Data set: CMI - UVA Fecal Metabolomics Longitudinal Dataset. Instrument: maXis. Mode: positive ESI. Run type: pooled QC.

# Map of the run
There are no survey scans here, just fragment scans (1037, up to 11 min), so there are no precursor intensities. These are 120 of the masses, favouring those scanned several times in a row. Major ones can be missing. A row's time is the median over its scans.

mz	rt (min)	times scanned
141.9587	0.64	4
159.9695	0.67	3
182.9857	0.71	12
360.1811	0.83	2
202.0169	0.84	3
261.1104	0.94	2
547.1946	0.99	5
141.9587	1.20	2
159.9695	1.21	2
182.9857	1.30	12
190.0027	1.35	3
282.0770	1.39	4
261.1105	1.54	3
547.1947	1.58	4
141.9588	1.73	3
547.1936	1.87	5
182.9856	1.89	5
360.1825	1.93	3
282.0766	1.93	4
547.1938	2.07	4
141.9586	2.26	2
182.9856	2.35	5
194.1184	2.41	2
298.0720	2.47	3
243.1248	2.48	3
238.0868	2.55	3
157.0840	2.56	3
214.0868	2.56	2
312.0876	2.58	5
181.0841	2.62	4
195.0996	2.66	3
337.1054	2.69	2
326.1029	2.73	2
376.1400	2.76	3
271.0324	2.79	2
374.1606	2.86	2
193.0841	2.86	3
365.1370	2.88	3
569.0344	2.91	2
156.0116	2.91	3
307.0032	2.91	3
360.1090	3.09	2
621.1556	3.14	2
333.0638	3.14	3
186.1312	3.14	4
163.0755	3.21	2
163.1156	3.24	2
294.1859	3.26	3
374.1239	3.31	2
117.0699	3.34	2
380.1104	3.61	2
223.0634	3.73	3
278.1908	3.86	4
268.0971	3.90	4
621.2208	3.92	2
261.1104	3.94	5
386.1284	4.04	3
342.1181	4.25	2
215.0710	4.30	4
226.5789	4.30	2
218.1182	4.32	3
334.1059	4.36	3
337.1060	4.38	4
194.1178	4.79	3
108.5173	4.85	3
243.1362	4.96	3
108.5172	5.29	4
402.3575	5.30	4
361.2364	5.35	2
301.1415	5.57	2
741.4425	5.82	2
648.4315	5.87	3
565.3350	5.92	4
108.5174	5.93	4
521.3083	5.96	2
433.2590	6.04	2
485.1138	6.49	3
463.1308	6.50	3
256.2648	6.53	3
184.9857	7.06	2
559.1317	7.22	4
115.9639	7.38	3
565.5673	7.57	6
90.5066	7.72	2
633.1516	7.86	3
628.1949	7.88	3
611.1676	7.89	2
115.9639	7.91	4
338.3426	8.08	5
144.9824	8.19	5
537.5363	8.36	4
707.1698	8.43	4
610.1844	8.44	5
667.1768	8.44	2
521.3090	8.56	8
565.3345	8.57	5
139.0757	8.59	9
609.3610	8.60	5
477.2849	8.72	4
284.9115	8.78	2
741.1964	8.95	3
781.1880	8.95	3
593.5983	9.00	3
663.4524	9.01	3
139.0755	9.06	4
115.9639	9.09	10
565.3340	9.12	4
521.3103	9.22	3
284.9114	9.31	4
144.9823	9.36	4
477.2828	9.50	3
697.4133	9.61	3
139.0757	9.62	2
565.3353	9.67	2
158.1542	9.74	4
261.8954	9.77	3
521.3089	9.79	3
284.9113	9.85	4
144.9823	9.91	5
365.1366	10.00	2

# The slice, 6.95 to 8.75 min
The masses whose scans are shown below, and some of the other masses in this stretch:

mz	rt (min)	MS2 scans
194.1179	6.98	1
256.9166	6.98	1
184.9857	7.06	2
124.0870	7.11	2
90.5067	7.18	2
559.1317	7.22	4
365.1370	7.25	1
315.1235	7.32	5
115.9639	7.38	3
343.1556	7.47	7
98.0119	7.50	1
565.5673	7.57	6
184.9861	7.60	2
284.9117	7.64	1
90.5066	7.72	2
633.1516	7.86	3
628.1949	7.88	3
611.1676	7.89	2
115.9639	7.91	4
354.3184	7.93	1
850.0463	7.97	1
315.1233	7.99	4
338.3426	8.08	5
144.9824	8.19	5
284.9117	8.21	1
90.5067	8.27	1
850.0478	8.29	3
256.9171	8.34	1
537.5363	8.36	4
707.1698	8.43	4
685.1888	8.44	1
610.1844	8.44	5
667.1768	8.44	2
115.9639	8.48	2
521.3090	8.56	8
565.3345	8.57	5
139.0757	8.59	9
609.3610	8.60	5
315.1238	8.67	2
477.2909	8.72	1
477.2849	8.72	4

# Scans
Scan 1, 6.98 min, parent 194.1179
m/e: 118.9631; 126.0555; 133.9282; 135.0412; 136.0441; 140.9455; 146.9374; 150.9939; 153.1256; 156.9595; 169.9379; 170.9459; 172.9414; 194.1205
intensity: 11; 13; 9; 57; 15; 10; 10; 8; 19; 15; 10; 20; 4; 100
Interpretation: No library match. No confident formula. Mass differences fit C5H8 to 126.0555. Fragments with one fitting formula: 126.0555 C6H8NO2+.

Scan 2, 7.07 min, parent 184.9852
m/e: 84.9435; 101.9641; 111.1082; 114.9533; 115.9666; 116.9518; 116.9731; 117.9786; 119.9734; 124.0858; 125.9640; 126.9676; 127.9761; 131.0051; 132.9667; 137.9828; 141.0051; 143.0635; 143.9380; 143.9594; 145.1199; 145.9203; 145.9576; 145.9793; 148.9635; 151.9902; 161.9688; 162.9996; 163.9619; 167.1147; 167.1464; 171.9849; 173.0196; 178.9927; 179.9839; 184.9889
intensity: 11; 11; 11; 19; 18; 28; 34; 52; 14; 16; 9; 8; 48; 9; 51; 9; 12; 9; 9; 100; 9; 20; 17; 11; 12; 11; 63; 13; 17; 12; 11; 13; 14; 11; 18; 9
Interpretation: Likely inorganic or metal-containing ion. A better scan would help confirm this.

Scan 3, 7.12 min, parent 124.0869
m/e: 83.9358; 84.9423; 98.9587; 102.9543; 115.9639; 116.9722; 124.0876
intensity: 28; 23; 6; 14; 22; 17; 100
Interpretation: Likely inorganic or metal-containing ion.

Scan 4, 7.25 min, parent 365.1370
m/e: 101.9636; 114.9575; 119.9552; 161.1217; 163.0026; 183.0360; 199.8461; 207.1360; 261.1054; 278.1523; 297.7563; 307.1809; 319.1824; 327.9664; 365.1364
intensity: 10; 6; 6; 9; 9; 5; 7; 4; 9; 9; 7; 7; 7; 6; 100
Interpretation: Tentative composition C20H22NaO5+. This ion alone may not settle the call.

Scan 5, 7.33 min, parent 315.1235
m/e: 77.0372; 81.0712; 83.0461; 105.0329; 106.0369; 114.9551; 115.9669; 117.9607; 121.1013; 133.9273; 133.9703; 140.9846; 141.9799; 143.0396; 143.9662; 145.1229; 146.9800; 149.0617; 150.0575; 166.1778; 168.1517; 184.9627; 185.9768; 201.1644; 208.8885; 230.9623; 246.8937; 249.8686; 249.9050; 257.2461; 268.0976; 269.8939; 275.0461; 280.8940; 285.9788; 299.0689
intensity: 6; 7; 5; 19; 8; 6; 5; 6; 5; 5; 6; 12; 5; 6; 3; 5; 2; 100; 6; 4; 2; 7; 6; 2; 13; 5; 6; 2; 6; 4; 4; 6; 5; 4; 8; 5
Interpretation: Composition C18H19O5+; not identified further. Some main peaks are unassigned, so the spectrum may be mixed.

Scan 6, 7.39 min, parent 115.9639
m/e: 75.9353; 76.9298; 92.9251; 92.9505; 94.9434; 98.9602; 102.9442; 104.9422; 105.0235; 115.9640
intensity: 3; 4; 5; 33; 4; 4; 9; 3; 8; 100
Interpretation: Likely inorganic or metal-containing ion.

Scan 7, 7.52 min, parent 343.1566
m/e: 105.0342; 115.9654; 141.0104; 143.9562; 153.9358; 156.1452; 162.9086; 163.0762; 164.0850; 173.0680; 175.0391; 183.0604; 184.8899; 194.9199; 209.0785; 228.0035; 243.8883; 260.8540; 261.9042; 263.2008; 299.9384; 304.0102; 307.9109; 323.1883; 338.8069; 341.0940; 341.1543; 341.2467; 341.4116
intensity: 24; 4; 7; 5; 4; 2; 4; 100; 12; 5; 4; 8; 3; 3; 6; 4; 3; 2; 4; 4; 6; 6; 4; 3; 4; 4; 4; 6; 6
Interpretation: Tentatively Di(propylene glycol) dibenzoate, CC(COCC(C)OC(=O)c1ccccc1)OC(=O)c1ccccc1 or a related isomer (C20H22O5, [M+H]+). A better scan would help confirm this.
Ranked candidates for C20H22O5 [M+H]+:
- Di(propylene glycol) dibenzoate, CC(COCC(C)OC(=O)c1ccccc1)OC(=O)c1ccccc1: 0.49
- 2-(2-benzoyloxypropoxy)propyl benzoate, CC(COC(=O)c1ccccc1)OCC(C)OC(=O)c1ccccc1: 0.08
- 3-(3-benzoyloxypropoxy)propyl benzoate, O=C(OCCCOCCCOC(=O)c1ccccc1)c1ccccc1: 0.07
- none of these: 0.36
Fragment ions:
- 105.0342: C7H5O+
- 163.0762: C10H11O2+ loss of C10H12O3

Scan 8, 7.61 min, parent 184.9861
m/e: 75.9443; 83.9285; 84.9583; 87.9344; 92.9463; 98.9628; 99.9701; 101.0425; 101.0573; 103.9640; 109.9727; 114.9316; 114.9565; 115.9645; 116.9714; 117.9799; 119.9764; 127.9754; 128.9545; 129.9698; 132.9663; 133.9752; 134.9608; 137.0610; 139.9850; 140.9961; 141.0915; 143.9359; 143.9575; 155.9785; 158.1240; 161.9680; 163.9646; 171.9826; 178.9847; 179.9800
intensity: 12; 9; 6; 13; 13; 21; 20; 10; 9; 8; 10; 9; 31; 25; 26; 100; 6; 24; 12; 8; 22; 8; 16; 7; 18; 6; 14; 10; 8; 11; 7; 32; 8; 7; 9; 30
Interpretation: Likely inorganic or metal-containing ion. A better scan would help confirm this.

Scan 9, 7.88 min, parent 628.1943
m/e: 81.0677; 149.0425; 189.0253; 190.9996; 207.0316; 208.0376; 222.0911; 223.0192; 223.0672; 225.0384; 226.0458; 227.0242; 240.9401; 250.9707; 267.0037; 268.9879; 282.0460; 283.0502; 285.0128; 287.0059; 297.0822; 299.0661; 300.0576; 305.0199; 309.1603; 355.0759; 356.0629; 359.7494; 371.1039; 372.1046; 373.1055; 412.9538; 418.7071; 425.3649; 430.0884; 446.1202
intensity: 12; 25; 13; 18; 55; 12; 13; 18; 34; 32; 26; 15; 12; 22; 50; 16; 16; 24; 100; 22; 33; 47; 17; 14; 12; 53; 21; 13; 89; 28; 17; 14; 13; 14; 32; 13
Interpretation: Likely siloxane background ion. A better scan would help confirm this.

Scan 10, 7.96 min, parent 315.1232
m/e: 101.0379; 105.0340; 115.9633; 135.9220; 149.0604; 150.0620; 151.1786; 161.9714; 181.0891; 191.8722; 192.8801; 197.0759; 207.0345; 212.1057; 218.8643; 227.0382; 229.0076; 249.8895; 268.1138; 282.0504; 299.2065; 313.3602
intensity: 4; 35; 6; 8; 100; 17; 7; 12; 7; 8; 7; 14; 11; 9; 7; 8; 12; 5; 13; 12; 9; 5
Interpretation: [M+H]+ of C18H18O5; best candidate, uncertain: Diethylene glycol dibenzoate, O=C(OCCOCCOC(=O)c1ccccc1)c1ccccc1.
Ranked candidates for C18H18O5 [M+H]+:
- Diethylene glycol dibenzoate, O=C(OCCOCCOC(=O)c1ccccc1)c1ccccc1: 0.70
- none of these: 0.30
Fragment ions:
- 101.0379: C8H5+
- 105.0340: C7H5O+
- 149.0604: C9H9O2+ loss of C9H10O3

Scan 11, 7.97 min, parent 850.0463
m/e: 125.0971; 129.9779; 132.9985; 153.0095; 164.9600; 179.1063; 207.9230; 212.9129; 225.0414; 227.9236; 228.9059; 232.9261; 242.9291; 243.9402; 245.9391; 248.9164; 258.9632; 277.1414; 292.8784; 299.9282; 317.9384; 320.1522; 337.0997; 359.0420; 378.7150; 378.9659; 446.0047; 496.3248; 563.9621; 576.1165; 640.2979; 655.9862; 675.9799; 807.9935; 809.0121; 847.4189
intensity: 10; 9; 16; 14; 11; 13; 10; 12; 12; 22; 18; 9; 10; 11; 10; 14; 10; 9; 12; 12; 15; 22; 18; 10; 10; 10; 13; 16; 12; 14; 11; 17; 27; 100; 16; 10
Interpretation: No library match. No confident formula. Fragments with one fitting formula: 125.0971 C8H13O+.

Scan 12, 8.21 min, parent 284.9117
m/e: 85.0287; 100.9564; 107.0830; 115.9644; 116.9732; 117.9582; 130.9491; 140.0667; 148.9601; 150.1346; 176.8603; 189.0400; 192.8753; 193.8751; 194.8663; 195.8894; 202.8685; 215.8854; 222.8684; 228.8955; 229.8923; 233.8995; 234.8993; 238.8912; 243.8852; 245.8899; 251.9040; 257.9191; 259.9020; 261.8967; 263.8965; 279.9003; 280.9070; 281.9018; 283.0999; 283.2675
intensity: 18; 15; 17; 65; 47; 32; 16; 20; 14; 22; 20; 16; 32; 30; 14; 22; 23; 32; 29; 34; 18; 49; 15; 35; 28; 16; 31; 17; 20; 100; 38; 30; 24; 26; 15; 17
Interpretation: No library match. No confident formula.

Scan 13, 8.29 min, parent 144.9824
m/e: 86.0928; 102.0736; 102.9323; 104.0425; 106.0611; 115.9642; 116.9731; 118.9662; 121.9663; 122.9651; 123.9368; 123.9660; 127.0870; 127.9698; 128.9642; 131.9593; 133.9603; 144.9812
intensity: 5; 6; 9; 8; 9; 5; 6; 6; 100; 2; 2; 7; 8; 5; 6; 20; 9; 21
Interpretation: Likely inorganic or metal-containing ion.

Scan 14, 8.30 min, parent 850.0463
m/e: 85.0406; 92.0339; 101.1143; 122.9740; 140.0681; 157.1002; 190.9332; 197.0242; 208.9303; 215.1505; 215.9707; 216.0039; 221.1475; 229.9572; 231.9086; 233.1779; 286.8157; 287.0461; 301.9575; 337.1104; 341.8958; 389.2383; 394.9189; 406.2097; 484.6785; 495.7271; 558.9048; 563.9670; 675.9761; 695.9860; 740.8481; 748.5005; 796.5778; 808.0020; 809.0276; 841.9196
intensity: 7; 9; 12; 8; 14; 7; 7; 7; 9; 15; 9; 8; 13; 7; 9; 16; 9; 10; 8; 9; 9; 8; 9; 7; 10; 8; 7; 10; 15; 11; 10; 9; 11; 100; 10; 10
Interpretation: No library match. No confident formula. Mass differences fit C3H6 to 808.0020. Fragments with one fitting formula: 85.0406 C3H5N2O+.

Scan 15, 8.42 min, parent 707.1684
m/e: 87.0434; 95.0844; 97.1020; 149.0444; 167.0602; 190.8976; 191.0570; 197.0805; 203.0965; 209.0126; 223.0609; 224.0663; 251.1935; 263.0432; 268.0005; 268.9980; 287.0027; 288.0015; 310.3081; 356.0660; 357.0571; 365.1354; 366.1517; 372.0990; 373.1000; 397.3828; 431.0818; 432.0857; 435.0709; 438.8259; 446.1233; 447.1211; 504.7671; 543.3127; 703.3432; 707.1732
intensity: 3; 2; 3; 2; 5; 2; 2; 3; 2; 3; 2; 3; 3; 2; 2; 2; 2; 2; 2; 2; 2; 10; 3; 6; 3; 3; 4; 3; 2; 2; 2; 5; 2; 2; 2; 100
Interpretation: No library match. No confident formula. Fragments with one fitting formula: 97.1020 C7H13+, 87.0434 C4H7O2+.

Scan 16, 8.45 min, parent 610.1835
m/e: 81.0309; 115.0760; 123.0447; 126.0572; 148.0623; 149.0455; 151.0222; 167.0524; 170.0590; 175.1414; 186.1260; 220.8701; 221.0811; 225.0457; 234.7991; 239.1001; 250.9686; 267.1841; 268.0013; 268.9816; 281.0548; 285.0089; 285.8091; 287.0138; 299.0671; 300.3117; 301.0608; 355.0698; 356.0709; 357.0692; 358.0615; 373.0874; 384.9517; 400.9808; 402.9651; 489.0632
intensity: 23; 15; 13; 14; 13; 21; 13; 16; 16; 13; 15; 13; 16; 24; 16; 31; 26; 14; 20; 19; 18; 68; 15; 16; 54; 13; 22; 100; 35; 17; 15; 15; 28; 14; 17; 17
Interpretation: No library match. No confident formula. Fragments with one fitting formula: 123.0447 C7H7O2+, 115.0760 C6H11O2+.

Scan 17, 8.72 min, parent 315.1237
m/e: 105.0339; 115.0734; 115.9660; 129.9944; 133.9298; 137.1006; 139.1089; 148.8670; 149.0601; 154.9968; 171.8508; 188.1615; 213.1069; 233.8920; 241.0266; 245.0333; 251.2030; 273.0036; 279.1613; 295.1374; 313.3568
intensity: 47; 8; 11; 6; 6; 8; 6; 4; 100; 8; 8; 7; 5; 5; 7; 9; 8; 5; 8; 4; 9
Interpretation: Likely Diethylene glycol dibenzoate, O=C(OCCOCCOC(=O)c1ccccc1)c1ccccc1 (C18H18O5, [M+H]+).
Ranked candidates for C18H18O5 [M+H]+:
- Diethylene glycol dibenzoate, O=C(OCCOCCOC(=O)c1ccccc1)c1ccccc1: 0.83
- none of these: 0.17
Fragment ions:
- 105.0339: C7H5O+ benzoyl
- 149.0601: C9H9O2+ (piece *CCOC(=O)c1ccccc1)

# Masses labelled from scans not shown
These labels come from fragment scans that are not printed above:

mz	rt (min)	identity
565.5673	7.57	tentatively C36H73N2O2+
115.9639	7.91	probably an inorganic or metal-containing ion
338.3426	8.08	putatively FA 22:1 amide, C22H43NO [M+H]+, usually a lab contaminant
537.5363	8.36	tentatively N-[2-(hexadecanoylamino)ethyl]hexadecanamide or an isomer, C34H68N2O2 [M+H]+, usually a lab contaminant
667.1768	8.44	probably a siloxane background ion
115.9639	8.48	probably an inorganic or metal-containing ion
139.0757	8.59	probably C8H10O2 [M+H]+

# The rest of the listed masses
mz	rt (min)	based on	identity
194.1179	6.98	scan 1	unknown
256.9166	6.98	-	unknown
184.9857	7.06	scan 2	probably an inorganic or metal-containing ion
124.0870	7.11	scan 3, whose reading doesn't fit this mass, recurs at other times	unknown (perhaps background, or a peak's tail)
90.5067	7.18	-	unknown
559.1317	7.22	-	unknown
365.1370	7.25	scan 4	tentatively C20H22NaO5+
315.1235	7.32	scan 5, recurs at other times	probably C18H19O5+ (the spectrum may be mixed) (perhaps background, or a peak's tail)
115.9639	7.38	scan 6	probably an inorganic or metal-containing ion
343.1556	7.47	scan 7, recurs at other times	tentatively Di(propylene glycol) dibenzoate or an isomer, C20H22O5 [M+H]+, usually a lab contaminant (perhaps background, or a peak's tail)
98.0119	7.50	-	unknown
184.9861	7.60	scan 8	probably an inorganic or metal-containing ion
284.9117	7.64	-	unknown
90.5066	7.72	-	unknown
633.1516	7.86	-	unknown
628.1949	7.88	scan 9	probably a siloxane background ion
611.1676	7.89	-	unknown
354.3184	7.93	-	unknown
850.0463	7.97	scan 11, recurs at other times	unknown (perhaps background, or a peak's tail)
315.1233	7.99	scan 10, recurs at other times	tentatively Diethylene glycol dibenzoate, C18H18O5 [M+H]+, usually a lab contaminant (perhaps background, or a peak's tail)
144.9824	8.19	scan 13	probably an inorganic or metal-containing ion
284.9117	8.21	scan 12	unknown
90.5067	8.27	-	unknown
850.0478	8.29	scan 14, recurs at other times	unknown (perhaps background, or a peak's tail)
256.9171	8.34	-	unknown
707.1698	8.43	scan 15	unknown
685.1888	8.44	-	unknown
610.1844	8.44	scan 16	unknown
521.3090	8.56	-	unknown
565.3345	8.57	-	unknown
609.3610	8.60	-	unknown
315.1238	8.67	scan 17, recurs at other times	likely Diethylene glycol dibenzoate, C18H18O5 [M+H]+, usually a lab contaminant (perhaps background, or a peak's tail)
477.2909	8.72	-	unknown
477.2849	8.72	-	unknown